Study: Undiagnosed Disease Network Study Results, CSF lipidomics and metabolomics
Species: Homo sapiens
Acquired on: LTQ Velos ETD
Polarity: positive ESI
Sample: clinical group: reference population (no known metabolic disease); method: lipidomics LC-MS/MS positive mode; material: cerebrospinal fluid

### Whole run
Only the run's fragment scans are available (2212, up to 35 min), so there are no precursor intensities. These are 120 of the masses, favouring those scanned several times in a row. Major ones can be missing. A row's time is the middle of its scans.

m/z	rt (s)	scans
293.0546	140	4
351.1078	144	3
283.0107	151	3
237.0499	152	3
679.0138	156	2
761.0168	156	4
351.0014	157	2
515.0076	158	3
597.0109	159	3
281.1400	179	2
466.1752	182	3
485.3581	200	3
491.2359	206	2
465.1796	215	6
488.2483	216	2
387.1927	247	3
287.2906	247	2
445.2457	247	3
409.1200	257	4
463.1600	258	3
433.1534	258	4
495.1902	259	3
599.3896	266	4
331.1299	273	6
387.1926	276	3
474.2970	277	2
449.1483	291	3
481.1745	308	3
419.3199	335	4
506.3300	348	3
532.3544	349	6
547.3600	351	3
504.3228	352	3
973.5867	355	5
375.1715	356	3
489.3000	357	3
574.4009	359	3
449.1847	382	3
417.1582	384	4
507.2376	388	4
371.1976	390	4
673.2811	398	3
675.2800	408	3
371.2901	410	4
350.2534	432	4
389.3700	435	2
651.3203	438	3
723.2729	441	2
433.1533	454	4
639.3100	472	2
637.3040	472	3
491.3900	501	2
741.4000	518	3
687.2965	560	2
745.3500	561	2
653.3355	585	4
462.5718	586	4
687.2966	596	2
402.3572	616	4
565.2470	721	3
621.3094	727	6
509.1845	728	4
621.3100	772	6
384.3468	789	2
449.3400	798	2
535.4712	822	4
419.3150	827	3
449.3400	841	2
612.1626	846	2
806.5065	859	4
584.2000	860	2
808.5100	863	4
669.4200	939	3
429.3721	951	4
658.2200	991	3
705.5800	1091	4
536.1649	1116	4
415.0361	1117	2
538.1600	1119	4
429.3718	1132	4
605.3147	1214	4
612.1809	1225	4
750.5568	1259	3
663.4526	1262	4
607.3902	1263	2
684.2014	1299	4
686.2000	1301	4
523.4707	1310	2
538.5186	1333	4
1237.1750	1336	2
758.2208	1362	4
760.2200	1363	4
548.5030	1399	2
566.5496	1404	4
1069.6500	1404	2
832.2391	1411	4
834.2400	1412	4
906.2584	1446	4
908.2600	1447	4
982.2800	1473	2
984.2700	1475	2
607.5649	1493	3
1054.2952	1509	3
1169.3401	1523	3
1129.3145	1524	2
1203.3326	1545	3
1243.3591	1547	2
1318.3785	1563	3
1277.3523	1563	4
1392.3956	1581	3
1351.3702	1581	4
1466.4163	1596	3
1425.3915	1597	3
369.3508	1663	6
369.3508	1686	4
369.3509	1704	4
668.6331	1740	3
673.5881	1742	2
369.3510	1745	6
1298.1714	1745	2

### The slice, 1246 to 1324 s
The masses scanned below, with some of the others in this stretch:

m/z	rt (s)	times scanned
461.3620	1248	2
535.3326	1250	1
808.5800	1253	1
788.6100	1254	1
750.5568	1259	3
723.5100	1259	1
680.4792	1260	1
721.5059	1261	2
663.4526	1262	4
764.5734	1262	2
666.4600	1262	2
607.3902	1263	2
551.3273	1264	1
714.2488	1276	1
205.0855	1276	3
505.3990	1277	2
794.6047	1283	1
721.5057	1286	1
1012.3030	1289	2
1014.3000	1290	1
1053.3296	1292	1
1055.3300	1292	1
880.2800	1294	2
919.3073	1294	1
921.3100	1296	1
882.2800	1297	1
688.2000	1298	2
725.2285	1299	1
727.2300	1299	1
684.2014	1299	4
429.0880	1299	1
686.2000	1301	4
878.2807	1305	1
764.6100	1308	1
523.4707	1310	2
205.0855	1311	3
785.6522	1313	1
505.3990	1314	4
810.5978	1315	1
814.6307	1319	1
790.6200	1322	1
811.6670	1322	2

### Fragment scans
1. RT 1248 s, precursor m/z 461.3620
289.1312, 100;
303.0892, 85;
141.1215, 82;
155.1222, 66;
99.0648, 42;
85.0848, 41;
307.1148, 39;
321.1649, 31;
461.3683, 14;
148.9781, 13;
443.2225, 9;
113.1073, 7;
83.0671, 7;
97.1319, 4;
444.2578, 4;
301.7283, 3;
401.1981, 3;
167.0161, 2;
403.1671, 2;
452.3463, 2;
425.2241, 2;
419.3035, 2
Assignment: Ion formula C29H49O4+; adduct and structure open. A better scan would help confirm this. Some main peaks are unassigned, so the spectrum may be mixed.

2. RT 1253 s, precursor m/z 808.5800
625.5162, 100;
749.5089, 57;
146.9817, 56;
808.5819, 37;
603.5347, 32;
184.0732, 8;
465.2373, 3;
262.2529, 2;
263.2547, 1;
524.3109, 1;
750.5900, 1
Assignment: Best ion formula, uncertain: C44H84NNaO8P+. Confidence 0.64. Likely class: Glycerophospholipids.
Assigned peaks: 808.5819: C44H84NNaO8P+ precursor; 749.5089: C41H75NaO8P+ (loss of C3H9N); 146.9817: C2H5NaO4P+

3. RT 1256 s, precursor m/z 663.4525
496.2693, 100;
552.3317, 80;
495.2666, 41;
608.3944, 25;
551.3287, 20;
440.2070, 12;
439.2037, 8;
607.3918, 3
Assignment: [M+H]+ of C42H63O4P. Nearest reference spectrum Tris(2,4-di-tert-butylphenyl)phosphate, CC(C)(C)c1ccc(OP(=O)(Oc2ccc(C(C)(C)C)cc2C(C)(C)C)Oc2ccc(C(C)(C)C)cc2C(C)(C)C)c(C(C)(C)C)c1; the fit is partial, so an isomer is as likely. Class: Organic acids and derivatives / Organic phosphoric acids and derivatives.
Assigned peaks: 607.3918: C38H56O4P+ (loss of C4H8); 551.3287: C34H48O4P+; 495.2666: C30H40O4P+; 439.2037: C26H32O4P+

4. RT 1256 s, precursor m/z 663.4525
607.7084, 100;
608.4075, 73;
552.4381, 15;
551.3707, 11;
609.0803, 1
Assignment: Best ion formula, uncertain: C42H64O4P+. A better scan would help confirm this. Some main peaks are unassigned, so the spectrum may be mixed.

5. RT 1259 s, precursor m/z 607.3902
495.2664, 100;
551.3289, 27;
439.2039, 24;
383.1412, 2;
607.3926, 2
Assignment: Likely formula C38H55O4P ([M+H]+, ion C38H56O4P+). Confidence 0.88. Likely class: Organic phosphoric acids and derivatives.
Assigned peaks: 607.3926: C38H56O4P+ precursor; 551.3289: C34H48O4P+ (loss of C4H8); 495.2664: C30H40O4P+; 439.2039: C26H32O4P+
Chance of each structure for C38H55O4P [M+H]+: CC(C)(C)c1ccc(OP(=O)(Oc2ccc(C(C)(C)C)cc2C(C)(C)C)Oc2ccc(C(C)(C)C)cc2C(C)(C)C)cc1 (in silico), p=0.16; (2-tert-butylphenyl) bis(2,4-ditert-butylphenyl) phosphate, CC(C)(C)c1ccc(OP(=O)(Oc2ccccc2C(C)(C)C)Oc2ccc(C(C)(C)C)cc2C(C)(C)C)c(C(C)(C)C)c1, p=0.04; not listed, p=0.80

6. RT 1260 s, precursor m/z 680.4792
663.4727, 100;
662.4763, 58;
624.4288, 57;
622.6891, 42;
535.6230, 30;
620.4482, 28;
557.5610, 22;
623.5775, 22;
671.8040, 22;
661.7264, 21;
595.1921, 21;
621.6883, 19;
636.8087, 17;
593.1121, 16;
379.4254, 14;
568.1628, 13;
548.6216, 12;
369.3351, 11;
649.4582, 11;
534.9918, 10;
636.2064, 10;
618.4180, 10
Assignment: Best ion formula, uncertain: C42H67NO4P+. This ion alone may not settle the call.

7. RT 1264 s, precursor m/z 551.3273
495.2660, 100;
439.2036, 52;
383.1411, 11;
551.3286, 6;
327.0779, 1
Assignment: Likely formula C34H47O4P ([M+H]+, ion C34H48O4P+). Confidence 0.75.
Assigned peaks: 551.3286: C34H48O4P+ precursor; 495.2660: C30H40O4P+ (loss of C4H8); 439.2036: C26H32O4P+; 383.1411: C22H24O4P+
Chance of each structure for C34H47O4P [M+H]+: bis(2,4-ditert-butylphenyl) phenyl phosphate, CC(C)(C)c1ccc(OP(=O)(Oc2ccccc2)Oc2ccc(C(C)(C)C)cc2C(C)(C)C)c(C(C)(C)C)c1, p=0.28; CC(C)(C)c1ccc(OP(=O)(Oc2ccc(C(C)(C)C)cc2)Oc2ccc(C(C)(C)C)cc2C(C)(C)C)cc1 (in silico), p=0.03; not listed, p=0.69

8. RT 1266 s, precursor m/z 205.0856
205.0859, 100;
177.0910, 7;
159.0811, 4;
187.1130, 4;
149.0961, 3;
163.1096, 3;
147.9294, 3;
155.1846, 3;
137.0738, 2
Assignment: Best ion formula, uncertain: C12H13O3+.

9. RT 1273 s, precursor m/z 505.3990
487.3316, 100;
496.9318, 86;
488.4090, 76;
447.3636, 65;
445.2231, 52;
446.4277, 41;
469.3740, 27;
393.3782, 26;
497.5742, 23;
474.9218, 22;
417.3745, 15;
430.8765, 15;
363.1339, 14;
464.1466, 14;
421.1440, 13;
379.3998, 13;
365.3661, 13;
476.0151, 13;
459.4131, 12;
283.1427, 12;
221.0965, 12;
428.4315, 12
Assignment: Best ion formula, uncertain: C30H53N2O4+. A better scan would help confirm this.

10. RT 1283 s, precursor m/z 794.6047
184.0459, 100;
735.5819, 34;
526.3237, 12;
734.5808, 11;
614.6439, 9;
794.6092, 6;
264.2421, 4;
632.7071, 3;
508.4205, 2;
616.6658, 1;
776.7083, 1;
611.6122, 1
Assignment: Best ion formula, uncertain: C46H85NO7P+. A better scan would help confirm this.

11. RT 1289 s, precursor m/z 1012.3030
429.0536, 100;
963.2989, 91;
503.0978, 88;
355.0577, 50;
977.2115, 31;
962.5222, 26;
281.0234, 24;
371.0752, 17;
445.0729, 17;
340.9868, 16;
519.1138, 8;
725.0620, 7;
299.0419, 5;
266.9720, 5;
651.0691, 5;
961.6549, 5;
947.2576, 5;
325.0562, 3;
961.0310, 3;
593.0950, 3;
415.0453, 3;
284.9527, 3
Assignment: Reads as siloxane background ion. A better scan would help confirm this. Confidence 0.93.

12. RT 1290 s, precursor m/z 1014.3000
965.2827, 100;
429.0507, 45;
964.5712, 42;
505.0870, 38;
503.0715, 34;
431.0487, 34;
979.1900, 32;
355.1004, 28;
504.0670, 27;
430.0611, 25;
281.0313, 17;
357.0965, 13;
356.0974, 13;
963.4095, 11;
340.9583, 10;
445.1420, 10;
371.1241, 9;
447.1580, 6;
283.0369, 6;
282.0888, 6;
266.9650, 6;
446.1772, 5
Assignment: Reads as siloxane background ion. A better scan would help confirm this. Confidence 0.93.

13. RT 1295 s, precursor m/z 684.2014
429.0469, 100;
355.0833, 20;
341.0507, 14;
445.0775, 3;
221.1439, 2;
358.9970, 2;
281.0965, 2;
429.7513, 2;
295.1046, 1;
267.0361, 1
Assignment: Reads as siloxane background ion. A better scan would help confirm this. Confidence 0.93.

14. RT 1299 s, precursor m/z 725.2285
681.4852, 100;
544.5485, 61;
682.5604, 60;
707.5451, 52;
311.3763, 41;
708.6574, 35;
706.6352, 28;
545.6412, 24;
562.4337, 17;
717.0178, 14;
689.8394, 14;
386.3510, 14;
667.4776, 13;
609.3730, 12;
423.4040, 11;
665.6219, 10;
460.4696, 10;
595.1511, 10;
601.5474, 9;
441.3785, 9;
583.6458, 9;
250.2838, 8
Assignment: Best ion formula, uncertain: C33H41O18+. A better scan would help confirm this. Some main peaks are unassigned, so the spectrum may be mixed.

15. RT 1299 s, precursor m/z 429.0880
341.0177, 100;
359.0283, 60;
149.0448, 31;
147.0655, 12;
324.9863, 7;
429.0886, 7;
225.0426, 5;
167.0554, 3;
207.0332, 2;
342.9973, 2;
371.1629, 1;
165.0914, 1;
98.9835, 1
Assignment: Reads as siloxane background ion. Confidence 0.95.

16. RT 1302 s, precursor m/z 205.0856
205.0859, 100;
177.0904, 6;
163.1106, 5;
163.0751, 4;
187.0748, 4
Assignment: Ion formula C12H13O3+; adduct and structure open. Confidence 0.98.
Assigned peaks: 205.0859: C12H13O3+ precursor; 187.0748: C12H11O2+ (loss of H2O); 177.0904: C11H13O2+ (loss of CO); 163.0751: C10H11O2+ (loss of C2H2O)
Chance of each structure for C12H14O4 [M+H-H2O]+: 7,8-dihydroxy-3,5,7-trimethyl-8H-isochromen-6-one, CC1=CC2=C(C)C(=O)C(C)(O)C(O)C2=CO1, p=0.28; not listed, p=0.72

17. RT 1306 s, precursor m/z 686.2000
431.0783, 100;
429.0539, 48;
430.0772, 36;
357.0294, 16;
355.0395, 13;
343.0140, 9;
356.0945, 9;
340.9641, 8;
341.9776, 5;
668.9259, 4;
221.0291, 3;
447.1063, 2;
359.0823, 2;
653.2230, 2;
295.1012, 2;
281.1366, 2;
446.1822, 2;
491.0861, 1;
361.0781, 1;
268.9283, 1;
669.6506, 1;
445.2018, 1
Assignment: Reads as siloxane background ion. A better scan would help confirm this. Confidence 0.93.

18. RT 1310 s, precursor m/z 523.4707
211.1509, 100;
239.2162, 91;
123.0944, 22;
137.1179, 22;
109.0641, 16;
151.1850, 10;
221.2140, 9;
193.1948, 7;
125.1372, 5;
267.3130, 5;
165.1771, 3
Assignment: Ion formula C33H63O4+; adduct and structure open. A better scan would help confirm this.

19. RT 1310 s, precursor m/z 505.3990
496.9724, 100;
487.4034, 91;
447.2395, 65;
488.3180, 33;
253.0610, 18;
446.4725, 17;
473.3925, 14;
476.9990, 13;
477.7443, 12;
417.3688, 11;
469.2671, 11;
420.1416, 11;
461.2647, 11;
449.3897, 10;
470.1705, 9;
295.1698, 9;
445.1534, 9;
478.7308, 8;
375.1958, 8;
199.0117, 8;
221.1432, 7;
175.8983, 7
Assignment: Best ion formula, uncertain: C30H53N2O4+. A better scan would help confirm this.

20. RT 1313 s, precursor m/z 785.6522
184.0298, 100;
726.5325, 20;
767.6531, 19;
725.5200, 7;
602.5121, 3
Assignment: Likely formula C45H89N2O6P ([M+H]+, ion C45H90N2O6P+). Confidence 0.86.

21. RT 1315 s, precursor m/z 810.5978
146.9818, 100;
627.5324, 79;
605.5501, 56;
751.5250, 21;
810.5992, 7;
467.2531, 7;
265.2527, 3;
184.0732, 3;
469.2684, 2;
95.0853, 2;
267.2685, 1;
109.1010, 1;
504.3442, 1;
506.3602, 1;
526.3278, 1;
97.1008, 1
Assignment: Ion formula C44H86NNaO8P+; adduct and structure open. A better scan would help confirm this. Confidence 0.92.
Assigned peaks: 810.5992: C44H86NNaO8P+ precursor; 751.5250: C41H77NaO8P+ (loss of C3H9N); 467.2531: C23H41NaO6P+; 146.9818: C2H5NaO4P+

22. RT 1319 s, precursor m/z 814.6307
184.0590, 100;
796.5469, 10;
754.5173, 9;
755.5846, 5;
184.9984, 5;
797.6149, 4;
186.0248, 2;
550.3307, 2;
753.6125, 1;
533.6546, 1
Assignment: Likely formula C46H88NO8P ([M+H]+, ion C46H89NO8P+). A better scan would help confirm this. Confidence 0.81.
Assigned peaks: 184.9984: C7H6O4P+; 184.0590: C8H10NO4+

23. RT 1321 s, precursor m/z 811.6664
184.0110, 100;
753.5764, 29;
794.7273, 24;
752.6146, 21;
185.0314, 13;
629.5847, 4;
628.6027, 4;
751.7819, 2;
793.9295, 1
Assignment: Best ion formula, uncertain: C47H92N2O6P+. A better scan would help confirm this.

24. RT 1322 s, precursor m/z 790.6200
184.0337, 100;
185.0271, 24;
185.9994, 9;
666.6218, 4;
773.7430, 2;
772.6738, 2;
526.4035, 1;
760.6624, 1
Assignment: Best ion formula, uncertain: C44H87NO8P+. What was isolated is the M+2 isotope of that ion.

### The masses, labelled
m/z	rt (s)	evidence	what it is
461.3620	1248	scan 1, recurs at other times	probably C29H49O4+ (the spectrum may be mixed) (perhaps background, or a peak's tail)
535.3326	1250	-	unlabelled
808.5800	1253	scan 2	tentatively C44H84NNaO8P+
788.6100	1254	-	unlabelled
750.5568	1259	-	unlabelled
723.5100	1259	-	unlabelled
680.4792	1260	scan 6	tentatively C42H67NO4P+
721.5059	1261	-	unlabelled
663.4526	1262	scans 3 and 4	tentatively Tris(2,4-di-tert-butylphenyl)phosphate or an isomer, C42H63O4P [M+H]+, usually a lab contaminant
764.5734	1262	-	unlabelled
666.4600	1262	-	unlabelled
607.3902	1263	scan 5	probably C38H55O4P [M+H]+
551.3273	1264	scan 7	probably C34H47O4P [M+H]+
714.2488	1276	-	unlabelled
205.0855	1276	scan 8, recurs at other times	tentatively C12H13O3+ (perhaps background, or a peak's tail)
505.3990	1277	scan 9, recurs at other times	tentatively C30H53N2O4+ (perhaps background, or a peak's tail)
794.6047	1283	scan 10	tentatively C46H85NO7P+
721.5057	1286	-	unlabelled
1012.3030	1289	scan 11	probably a siloxane background ion
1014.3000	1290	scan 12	probably a siloxane background ion
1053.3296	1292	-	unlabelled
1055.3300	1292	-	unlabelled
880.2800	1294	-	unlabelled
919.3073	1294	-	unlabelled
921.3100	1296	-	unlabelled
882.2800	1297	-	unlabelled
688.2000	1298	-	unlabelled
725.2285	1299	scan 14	tentatively C33H41O18+ (the spectrum may be mixed)
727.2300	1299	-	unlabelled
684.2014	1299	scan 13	probably a siloxane background ion
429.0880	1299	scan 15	probably a siloxane background ion
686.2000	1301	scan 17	probably a siloxane background ion
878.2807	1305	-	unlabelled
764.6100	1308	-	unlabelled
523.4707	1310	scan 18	probably C33H63O4+
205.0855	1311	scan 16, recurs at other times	C12H13O3+ (perhaps background, or a peak's tail)
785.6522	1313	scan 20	probably C45H89N2O6P [M+H]+
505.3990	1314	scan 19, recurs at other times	tentatively C30H53N2O4+ (perhaps background, or a peak's tail)
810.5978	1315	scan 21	probably C44H86NNaO8P+
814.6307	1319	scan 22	probably C46H88NO8P [M+H]+
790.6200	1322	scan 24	perhaps an isotope peak of C44H87NO8P+
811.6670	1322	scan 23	tentatively C47H92N2O6P+